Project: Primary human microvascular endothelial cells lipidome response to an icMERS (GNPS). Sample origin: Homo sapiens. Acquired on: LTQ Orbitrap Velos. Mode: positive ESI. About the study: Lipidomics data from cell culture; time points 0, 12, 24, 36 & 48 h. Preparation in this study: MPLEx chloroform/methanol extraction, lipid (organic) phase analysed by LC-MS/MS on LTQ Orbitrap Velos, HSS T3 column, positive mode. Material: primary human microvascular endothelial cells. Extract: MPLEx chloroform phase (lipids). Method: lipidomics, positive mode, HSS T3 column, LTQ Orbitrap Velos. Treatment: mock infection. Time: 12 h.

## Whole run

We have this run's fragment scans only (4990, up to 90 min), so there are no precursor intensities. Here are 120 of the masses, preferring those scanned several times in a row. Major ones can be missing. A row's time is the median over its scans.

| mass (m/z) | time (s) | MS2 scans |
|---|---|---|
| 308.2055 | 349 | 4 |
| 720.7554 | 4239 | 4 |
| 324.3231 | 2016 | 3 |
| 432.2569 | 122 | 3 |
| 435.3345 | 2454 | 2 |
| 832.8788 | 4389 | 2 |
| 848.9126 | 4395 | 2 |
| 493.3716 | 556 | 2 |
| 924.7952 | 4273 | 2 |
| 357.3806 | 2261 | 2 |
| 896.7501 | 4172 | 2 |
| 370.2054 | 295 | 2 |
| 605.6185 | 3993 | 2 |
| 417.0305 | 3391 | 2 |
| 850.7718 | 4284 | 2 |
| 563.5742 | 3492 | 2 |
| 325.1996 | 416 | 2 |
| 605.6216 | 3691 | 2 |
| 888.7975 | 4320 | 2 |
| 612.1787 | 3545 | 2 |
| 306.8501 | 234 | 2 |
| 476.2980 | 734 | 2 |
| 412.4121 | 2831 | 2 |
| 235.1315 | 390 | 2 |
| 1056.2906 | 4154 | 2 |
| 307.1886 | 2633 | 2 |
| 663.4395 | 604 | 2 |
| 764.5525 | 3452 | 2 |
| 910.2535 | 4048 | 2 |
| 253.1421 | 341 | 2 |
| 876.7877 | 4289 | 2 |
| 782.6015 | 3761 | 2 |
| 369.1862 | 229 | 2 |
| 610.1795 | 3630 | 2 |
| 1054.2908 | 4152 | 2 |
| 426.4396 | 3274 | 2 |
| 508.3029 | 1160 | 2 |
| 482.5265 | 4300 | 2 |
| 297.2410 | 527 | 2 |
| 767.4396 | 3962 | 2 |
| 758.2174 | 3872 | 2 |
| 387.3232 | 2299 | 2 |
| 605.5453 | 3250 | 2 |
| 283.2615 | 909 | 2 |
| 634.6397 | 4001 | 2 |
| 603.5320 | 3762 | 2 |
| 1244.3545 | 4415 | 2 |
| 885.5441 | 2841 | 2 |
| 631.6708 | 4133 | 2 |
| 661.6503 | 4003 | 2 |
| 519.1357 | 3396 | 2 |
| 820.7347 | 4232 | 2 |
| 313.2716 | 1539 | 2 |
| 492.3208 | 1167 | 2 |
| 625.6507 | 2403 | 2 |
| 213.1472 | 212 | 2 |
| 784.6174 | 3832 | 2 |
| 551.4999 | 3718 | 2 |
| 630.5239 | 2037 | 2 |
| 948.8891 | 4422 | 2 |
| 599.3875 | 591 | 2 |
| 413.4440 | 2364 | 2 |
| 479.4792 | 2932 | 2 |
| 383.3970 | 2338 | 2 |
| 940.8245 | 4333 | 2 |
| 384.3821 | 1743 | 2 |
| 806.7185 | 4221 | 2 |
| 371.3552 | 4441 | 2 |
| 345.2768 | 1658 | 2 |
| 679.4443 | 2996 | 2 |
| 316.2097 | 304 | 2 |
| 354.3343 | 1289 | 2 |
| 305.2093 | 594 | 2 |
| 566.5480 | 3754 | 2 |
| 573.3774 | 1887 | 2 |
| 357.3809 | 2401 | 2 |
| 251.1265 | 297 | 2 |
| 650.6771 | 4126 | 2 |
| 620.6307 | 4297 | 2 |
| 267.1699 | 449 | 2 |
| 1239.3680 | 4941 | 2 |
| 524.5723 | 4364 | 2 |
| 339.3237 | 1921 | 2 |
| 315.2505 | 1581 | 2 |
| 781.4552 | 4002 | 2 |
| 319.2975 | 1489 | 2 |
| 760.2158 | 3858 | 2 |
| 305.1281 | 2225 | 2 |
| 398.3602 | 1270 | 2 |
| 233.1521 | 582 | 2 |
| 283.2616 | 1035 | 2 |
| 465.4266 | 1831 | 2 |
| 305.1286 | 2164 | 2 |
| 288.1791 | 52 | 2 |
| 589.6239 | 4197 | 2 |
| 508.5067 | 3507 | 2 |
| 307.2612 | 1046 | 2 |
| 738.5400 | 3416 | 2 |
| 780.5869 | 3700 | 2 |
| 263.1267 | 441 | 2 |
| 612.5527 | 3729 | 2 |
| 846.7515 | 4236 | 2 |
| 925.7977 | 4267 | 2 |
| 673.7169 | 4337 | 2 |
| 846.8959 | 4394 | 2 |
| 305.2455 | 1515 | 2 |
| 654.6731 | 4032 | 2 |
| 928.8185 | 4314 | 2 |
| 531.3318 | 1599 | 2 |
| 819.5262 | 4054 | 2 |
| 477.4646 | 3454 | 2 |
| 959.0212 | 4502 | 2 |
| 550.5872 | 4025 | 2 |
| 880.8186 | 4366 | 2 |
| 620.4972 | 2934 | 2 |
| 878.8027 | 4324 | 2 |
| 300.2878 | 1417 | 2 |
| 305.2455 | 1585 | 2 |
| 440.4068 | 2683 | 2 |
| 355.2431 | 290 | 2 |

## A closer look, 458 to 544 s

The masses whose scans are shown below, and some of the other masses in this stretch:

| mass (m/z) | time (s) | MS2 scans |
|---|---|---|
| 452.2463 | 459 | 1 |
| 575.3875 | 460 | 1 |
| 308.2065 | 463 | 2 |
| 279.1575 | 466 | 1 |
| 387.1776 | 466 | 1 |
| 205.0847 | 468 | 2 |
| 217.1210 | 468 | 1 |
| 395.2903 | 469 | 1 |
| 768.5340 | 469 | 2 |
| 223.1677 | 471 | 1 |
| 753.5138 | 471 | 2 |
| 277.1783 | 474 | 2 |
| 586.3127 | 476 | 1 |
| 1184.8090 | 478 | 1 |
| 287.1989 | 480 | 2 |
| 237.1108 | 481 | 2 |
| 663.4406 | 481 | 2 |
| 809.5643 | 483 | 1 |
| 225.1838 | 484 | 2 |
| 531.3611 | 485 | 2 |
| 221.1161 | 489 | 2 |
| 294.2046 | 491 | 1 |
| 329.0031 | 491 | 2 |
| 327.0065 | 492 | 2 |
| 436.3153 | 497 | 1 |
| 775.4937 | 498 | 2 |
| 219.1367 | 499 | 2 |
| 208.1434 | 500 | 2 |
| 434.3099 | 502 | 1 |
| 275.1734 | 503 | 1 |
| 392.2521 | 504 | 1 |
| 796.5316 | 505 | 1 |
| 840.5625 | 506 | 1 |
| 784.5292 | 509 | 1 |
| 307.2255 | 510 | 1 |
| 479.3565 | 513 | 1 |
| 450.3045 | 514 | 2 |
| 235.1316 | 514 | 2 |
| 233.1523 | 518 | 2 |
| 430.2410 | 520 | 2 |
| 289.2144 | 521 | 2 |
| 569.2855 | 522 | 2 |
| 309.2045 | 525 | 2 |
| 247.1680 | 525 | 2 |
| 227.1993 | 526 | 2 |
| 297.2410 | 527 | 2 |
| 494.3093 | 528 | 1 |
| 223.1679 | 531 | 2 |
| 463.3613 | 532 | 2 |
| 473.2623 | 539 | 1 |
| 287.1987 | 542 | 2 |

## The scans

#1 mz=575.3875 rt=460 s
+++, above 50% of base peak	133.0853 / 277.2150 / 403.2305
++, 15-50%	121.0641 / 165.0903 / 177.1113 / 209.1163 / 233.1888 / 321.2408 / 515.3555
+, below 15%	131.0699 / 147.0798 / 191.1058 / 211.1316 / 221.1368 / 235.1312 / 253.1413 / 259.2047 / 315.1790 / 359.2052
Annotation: Low-mass fragments fit 133.0853 C6H13O3+, 121.0641 C8H9O+. Possible markers: 133.0853 (polyethylene glycol unit). Ranked ion formulas (unconfirmed): C29H55N2O9+ 0.27. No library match.

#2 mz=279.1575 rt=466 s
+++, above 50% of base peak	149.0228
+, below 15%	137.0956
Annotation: C16H23O4+; most likely C16H22O4 as [M+H]+. No structure assigned.
Peaks: 149.0228 = C8H5O3+ | 137.0956 = C9H13O+

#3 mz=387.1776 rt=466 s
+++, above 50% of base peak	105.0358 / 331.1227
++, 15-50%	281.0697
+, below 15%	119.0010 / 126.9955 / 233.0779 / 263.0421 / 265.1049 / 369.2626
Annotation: Best ion formula, uncertain: C22H27O6+. This scan alone may not settle the call. Much of the strong signal is not assigned to this ion.

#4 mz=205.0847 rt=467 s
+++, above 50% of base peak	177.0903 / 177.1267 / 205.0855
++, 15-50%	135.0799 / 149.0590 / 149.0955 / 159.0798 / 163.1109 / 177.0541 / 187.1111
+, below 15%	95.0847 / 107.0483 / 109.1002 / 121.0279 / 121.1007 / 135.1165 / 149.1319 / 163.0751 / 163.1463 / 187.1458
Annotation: Best ion formula, uncertain: C12H13O3+.
Peaks: 205.0855 = precursor | 177.0903 = C11H13O2+ (loss of CO) | 177.0541 = C10H9O3+ (loss of C2H4) | 163.0751 = C10H11O2+ (loss of C2H2O) | 159.0798 = C11H11O+ (loss of CH2O2) | 149.0955 = C10H13O+ (loss of C2O2) | 149.0590 = C9H9O2+ (loss of C3H4O) | 135.0799 = C9H11O+ (loss of C3H2O2) | 121.1007 = C9H13+ (loss of C3O3) | 121.0279 = C7H5O2+ (loss of C5H8O) | 107.0483 = C7H7O+ (loss of C5H6O2)

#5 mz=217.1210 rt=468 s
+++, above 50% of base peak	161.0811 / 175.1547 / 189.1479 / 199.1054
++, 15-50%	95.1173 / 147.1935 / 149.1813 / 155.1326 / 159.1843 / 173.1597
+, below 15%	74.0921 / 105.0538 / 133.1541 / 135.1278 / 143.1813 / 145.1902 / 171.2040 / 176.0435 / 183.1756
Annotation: Composition C14H17O2+; not identified further. This scan alone may not settle the call. Much of the strong signal is not assigned to this ion.

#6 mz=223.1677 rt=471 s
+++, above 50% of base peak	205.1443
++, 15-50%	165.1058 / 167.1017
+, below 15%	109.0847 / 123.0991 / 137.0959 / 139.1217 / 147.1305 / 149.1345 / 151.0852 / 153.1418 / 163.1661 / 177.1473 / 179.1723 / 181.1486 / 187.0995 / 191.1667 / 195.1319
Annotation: Composition C14H23O2+; not identified further. This scan alone may not settle the call. Much of the strong signal is not assigned to this ion.

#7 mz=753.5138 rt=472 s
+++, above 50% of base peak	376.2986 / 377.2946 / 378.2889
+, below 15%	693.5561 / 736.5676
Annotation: Ranked ion formulas (unconfirmed): C41H74N2O8P+ 0.22. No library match.

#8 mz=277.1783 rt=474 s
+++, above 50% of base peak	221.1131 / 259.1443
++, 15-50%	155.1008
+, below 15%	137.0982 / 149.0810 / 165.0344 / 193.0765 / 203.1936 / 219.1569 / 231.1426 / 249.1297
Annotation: Composition C17H25O3+; not identified further. This scan alone may not settle the call. Much of the strong signal is not assigned to this ion.

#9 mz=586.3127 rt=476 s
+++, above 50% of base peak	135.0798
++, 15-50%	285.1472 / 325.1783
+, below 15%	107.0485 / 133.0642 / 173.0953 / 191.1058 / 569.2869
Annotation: [M+NH4]+ of C36H40O6; a weak lead is CC(C)(c1ccc(O)cc1)c1ccc(OCC(O)COc2ccc(C(C)(C)c3ccc(OCC4CO4)cc3)cc2)cc1 or something close to it.
Peaks: 569.2869 = C36H41O6+ (loss of NH3) | 325.1783 = C21H25O3+ | 285.1472 = C18H21O3+ | 191.1058 = C12H15O2+ | 173.0953 = C12H13O+ | 135.0798 = C9H11O+ | 133.0642 = C9H9O+ | 107.0485 = C7H7O+
Structure candidates for C36H40O6 [M+NH4]+, most likely first: CC(C)(c1ccc(O)cc1)c1ccc(OCC(O)COc2ccc(C(C)(C)c3ccc(OCC4CO4)cc3)cc2)cc1, p=0.39 | CC1(C)c2ccc(cc2)OCC(O)COc2ccc(cc2)C(C)(C)c2ccc(cc2)OCC(O)COc2ccc1cc2, p=0.32 | not listed, p=0.29

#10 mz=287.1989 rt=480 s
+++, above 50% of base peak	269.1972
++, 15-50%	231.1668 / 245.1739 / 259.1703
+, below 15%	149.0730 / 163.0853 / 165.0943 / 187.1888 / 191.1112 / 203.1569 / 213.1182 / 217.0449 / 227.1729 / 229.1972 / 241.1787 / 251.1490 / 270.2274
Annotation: Composition C19H27O2+; not identified further. This scan alone may not settle the call. Much of the strong signal is not assigned to this ion.

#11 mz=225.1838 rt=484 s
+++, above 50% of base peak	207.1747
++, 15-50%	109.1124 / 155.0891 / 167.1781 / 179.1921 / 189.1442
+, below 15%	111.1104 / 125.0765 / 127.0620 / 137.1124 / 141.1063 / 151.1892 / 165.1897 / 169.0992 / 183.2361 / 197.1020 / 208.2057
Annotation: Composition C14H25O2+; not identified further. This scan alone may not settle the call.

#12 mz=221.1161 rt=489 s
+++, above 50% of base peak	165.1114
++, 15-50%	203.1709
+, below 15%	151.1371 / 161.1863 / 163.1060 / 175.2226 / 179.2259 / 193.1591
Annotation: Best ion formula, uncertain: C13H17O3+. This scan alone may not settle the call. Much of the strong signal is not assigned to this ion.

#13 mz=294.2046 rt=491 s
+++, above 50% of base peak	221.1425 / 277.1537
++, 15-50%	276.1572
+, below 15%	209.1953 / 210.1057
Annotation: Best ion formula, uncertain: C17H28NO3+.

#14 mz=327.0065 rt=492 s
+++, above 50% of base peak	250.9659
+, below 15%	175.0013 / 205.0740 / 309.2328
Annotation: Best ion formula, uncertain: C9H19Cl3O4P+. This scan alone may not settle the call.

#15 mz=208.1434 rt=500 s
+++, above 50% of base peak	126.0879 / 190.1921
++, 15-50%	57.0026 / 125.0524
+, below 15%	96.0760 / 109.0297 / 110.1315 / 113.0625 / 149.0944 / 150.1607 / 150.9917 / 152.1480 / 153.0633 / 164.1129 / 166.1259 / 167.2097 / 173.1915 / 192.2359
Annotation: Composition C11H18N3O+; not identified further. This scan alone may not settle the call.

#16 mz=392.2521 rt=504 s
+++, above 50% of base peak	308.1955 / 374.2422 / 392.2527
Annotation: C21H34N3O4+; most likely C21H33N3O4 as [M+H]+. No structure assigned.
Peaks: 392.2527 = precursor | 374.2422 = C21H32N3O3+ (loss of H2O) | 308.1955 = C16H26N3O3+ (loss of C5H8O)
Structure candidates for C21H33N3O4 [M+H]+, most likely first: CC(C)(C)C(=O)Nc1cc(NC(=O)C(C)(C)C)c(O)c(NC(=O)C(C)(C)C)c1 (in silico), p=0.04 | CC(C)CC(=O)Nc1cc(NC(=O)CC(C)C)c(O)c(NC(=O)CC(C)C)c1 (in silico), p=0.04 | CCCCC(=O)Nc1cc(NC(=O)CCCC)c(O)c(NC(=O)CCCC)c1 (in silico), p=0.03 | not listed, p=0.89

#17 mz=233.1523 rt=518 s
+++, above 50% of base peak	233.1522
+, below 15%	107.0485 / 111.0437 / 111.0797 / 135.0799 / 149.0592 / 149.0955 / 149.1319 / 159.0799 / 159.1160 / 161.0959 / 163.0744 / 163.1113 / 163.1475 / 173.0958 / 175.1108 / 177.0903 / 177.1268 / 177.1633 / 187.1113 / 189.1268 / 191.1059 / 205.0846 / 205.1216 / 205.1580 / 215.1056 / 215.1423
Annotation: Composition C15H21O2+; not identified further.
Peaks: 233.1522 = precursor | 215.1423 = C15H19O+ (loss of H2O) | 205.1580 = C14H21O+ (loss of CO) | 205.1216 = C13H17O2+ (loss of C2H4) | 191.1059 = C12H15O2+ (loss of C3H6) | 189.1268 = C13H17O+ (loss of C2H4O) | 187.1113 = C13H15O+ (loss of C2H6O) | 177.1633 = C13H21+ (loss of C2O2) | 177.1268 = C12H17O+ (loss of C3H4O) | 177.0903 = C11H13O2+ (loss of C4H8) | 175.1108 = C12H15O+ (loss of C3H6O) | 173.0958 = C12H13O+ (loss of C3H8O) | 163.1475 = C12H19+ (loss of C3H2O2) | 163.1113 = C11H15O+ (loss of C4H6O) | 163.0744 = C10H11O2+ (loss of C5H10) | 161.0959 = C11H13O+ (loss of C4H8O) | 159.1160 = C12H15+ (loss of C3H6O2) | 159.0799 = C11H11O+ (loss of C4H10O) | 149.1319 = C11H17+ (loss of C4H4O2) | 149.0955 = C10H13O+ (loss of C5H8O) | 149.0592 = C9H9O2+ (loss of C6H12) | 135.0799 = C9H11O+ (loss of C6H10O) | 111.0797 = C7H11O+ | 111.0437 = C6H7O2+ | 107.0485 = C7H7O+

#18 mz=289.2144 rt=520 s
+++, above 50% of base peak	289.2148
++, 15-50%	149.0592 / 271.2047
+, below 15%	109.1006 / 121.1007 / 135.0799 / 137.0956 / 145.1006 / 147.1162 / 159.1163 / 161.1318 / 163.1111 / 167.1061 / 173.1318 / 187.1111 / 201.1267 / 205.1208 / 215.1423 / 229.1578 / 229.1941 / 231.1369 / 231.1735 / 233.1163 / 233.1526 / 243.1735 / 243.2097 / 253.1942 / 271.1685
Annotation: Composition C19H29O2+; not identified further.
Peaks: 289.2148 = precursor | 271.2047 = C19H27O+ (loss of H2O) | 253.1942 = C19H25+ (loss of 2 H2O) | 243.2097 = C18H27+ (loss of CH2O2) | 243.1735 = C17H23O+ (loss of C2H6O) | 233.1526 = C15H21O2+ (loss of C4H8) | 231.1735 = C16H23O+ (loss of C3H6O) | 231.1369 = C15H19O2+ (loss of C4H10) | 229.1941 = C17H25+ (loss of C2H4O2) | 229.1578 = C16H21O+ (loss of C3H8O) | 215.1423 = C15H19O+ (loss of C4H10O) | 205.1208 = C13H17O2+ (loss of C6H12) | 201.1267 = C14H17O+ (loss of C5H12O) | 187.1111 = C13H15O+ | 173.1318 = C13H17+ | 167.1061 = C10H15O2+ | 163.1111 = C11H15O+ | 161.1318 = C12H17+ | 159.1163 = C12H15+ | 149.0592 = C9H9O2+ | 147.1162 = C11H15+ | 145.1006 = C11H13+ | 137.0956 = C9H13O+ | 135.0799 = C9H11O+ | 121.1007 = C9H13+ | 109.1006 = C8H13+

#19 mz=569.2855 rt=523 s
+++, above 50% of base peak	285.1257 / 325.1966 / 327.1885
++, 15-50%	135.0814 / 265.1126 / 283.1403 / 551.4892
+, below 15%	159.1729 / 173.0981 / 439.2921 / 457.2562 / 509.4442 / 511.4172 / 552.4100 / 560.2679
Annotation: Best ion formula, uncertain: C36H41O6+. This scan alone may not settle the call.

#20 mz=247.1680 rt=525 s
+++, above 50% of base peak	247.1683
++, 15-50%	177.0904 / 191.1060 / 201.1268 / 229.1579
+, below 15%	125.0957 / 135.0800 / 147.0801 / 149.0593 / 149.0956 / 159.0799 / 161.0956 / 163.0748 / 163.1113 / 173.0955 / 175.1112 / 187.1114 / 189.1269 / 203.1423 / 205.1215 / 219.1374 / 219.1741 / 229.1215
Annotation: Composition C16H23O2+; not identified further.
Peaks: 247.1683 = precursor | 229.1579 = C16H21O+ (loss of H2O) | 219.1741 = C15H23O+ (loss of CO) | 219.1374 = C14H19O2+ (loss of C2H4) | 205.1215 = C13H17O2+ (loss of C3H6) | 203.1423 = C14H19O+ (loss of C2H4O) | 201.1268 = C14H17O+ (loss of C2H6O) | 191.1060 = C12H15O2+ (loss of C4H8) | 189.1269 = C13H17O+ (loss of C3H6O) | 187.1114 = C13H15O+ (loss of C3H8O) | 177.0904 = C11H13O2+ (loss of C5H10) | 175.1112 = C12H15O+ (loss of C4H8O) | 173.0955 = C12H13O+ (loss of C4H10O) | 163.1113 = C11H15O+ (loss of C5H8O) | 163.0748 = C10H11O2+ (loss of C6H12) | 161.0956 = C11H13O+ (loss of C5H10O) | 159.0799 = C11H11O+ (loss of C5H12O) | 149.0956 = C10H13O+ (loss of C6H10O) | 149.0593 = C9H9O2+ (loss of C7H14) | 147.0801 = C10H11O+ | 135.0800 = C9H11O+ | 125.0957 = C8H13O+

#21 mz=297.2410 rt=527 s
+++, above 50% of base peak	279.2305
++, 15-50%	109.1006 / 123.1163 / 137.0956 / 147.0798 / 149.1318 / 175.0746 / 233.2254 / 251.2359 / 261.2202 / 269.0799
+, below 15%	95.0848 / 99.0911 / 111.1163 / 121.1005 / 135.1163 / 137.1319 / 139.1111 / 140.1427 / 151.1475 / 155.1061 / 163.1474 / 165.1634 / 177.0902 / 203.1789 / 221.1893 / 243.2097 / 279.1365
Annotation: Composition C18H33O3+; not identified further.
Peaks: 279.2305 = C18H31O2+ (loss of H2O) | 261.2202 = C18H29O+ (loss of 2 H2O) | 251.2359 = C17H31O+ (loss of CH2O2) | 243.2097 = C18H27+ (loss of 3 H2O) | 233.2254 = C17H29+ (loss of CH2O2 + H2O) | 221.1893 = C15H25O+ (loss of C3H8O2) | 203.1789 = C15H23+ | 165.1634 = C12H21+ | 163.1474 = C12H19+ | 155.1061 = C9H15O2+ | 151.1475 = C11H19+ | 149.1318 = C11H17+ | 147.0798 = C10H11O+ | 139.1111 = C9H15O+ | 137.1319 = C10H17+ | 137.0956 = C9H13O+ | 135.1163 = C10H15+ | 123.1163 = C9H15+ | 121.1005 = C9H13+ | 111.1163 = C8H15+ | 109.1006 = C8H13+ | 95.0848 = C7H11+

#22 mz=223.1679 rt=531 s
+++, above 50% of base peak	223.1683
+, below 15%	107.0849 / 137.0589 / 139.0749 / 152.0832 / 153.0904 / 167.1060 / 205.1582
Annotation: Composition C14H23O2+; not identified further.
Peaks: 223.1683 = precursor | 205.1582 = C14H21O+ (loss of H2O) | 167.1060 = C10H15O2+ (loss of C4H8) | 153.0904 = C9H13O2+ (loss of C5H10) | 152.0832 = C9H12O2+• | 139.0749 = C8H11O2+ (loss of C6H12) | 137.0589 = C8H9O2+ (loss of C6H14) | 107.0849 = C8H11+

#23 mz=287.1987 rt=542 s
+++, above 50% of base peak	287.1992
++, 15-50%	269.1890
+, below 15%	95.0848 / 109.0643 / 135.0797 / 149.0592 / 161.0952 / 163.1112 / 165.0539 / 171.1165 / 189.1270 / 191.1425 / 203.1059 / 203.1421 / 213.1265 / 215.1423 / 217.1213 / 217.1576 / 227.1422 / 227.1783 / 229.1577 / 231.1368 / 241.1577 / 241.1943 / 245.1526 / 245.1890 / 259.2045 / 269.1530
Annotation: Composition C19H27O2+; not identified further.
Peaks: 287.1992 = precursor | 269.1890 = C19H25O+ (loss of H2O) | 259.2045 = C18H27O+ (loss of CO) | 245.1890 = C17H25O+ (loss of C2H2O) | 245.1526 = C16H21O2+ (loss of C3H6) | 241.1943 = C18H25+ (loss of CH2O2) | 241.1577 = C17H21O+ (loss of C2H6O) | 231.1368 = C15H19O2+ (loss of C4H8) | 229.1577 = C16H21O+ (loss of C3H6O) | 227.1783 = C17H23+ (loss of C2H4O2) | 227.1422 = C16H19O+ (loss of C3H8O) | 217.1576 = C15H21O+ (loss of C4H6O) | 217.1213 = C14H17O2+ (loss of C5H10) | 215.1423 = C15H19O+ (loss of C4H8O) | 213.1265 = C15H17O+ (loss of C4H10O) | 203.1421 = C14H19O+ (loss of C5H8O) | 203.1059 = C13H15O2+ (loss of C6H12) | 191.1425 = C13H19O+ (loss of C6H8O) | 189.1270 = C13H17O+ (loss of C6H10O) | 171.1165 = C13H15+ | 163.1112 = C11H15O+ | 161.0952 = C11H13O+ | 149.0592 = C9H9O2+ | 135.0797 = C9H11O+ | 109.0643 = C7H9O+ | 95.0848 = C7H11+

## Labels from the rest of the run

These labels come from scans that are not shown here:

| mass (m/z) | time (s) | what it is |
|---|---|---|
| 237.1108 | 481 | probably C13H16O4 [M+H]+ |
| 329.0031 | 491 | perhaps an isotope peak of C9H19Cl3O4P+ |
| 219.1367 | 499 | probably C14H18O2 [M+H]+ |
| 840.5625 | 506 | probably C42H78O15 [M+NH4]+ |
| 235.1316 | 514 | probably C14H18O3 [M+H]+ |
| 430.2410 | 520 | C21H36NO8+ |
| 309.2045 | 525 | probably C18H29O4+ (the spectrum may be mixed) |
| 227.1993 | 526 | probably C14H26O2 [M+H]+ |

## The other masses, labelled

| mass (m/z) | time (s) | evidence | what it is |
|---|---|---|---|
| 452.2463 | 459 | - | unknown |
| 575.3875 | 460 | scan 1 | unknown |
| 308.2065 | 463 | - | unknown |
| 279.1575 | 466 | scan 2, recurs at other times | probably C16H22O4 [M+H]+ (perhaps background, or a peak's tail) |
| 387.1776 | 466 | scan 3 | tentatively C22H27O6+ (the spectrum may be mixed) |
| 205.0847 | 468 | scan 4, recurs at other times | tentatively C12H13O3+ (perhaps background, or a peak's tail) |
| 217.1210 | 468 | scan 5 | probably C14H17O2+ (the spectrum may be mixed) |
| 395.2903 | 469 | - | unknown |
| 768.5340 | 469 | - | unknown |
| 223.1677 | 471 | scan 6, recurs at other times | probably C14H23O2+ (the spectrum may be mixed) (perhaps background, or a peak's tail) |
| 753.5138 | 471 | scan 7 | unknown |
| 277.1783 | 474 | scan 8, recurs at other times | probably C17H25O3+ (the spectrum may be mixed) (perhaps background, or a peak's tail) |
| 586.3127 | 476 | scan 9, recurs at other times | tentatively CC(C)(c1ccc(O)cc1)c1ccc(OCC(O)COc2ccc(C(C)(C)c3ccc(OCC4CO4)cc3)cc2)cc1 or an isomer, C36H40O6 [M+NH4]+, usually a lab contaminant (perhaps background, or a peak's tail) |
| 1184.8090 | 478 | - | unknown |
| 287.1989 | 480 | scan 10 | probably C19H27O2+ (the spectrum may be mixed) |
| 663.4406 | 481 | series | likely a PEG-type polymer or detergent, in a series 44.026 Da apart in neutral mass |
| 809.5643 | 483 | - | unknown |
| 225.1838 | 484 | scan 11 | probably C14H25O2+ |
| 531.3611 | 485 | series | likely a PEG-type polymer or detergent, in a series 44.026 Da apart in neutral mass |
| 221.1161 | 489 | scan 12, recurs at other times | tentatively C13H17O3+ (the spectrum may be mixed) (perhaps background, or a peak's tail) |
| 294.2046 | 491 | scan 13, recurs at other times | tentatively C17H28NO3+ (perhaps background, or a peak's tail) |
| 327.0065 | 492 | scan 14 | tentatively C9H19Cl3O4P+ |
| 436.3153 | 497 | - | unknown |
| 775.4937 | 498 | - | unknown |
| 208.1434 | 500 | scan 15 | probably C11H18N3O+ |
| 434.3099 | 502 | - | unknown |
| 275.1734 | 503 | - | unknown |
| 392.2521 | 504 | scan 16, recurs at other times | probably C21H33N3O4 [M+H]+ (perhaps background, or a peak's tail) |
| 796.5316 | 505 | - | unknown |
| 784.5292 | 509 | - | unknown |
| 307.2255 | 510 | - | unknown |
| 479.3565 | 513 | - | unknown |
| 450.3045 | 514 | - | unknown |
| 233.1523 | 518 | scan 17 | C15H21O2+ |
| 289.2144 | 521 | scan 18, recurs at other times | C19H29O2+ (perhaps background, or a peak's tail) |
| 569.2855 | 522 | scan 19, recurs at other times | tentatively C36H41O6+ (perhaps background, or a peak's tail) |
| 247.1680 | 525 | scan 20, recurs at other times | C16H23O2+ (perhaps background, or a peak's tail) |
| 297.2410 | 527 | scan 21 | C18H33O3+ |
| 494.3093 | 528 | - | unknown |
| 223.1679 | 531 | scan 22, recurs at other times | C14H23O2+ (perhaps background, or a peak's tail) |
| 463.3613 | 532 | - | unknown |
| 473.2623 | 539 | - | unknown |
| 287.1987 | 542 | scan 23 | C19H27O2+ |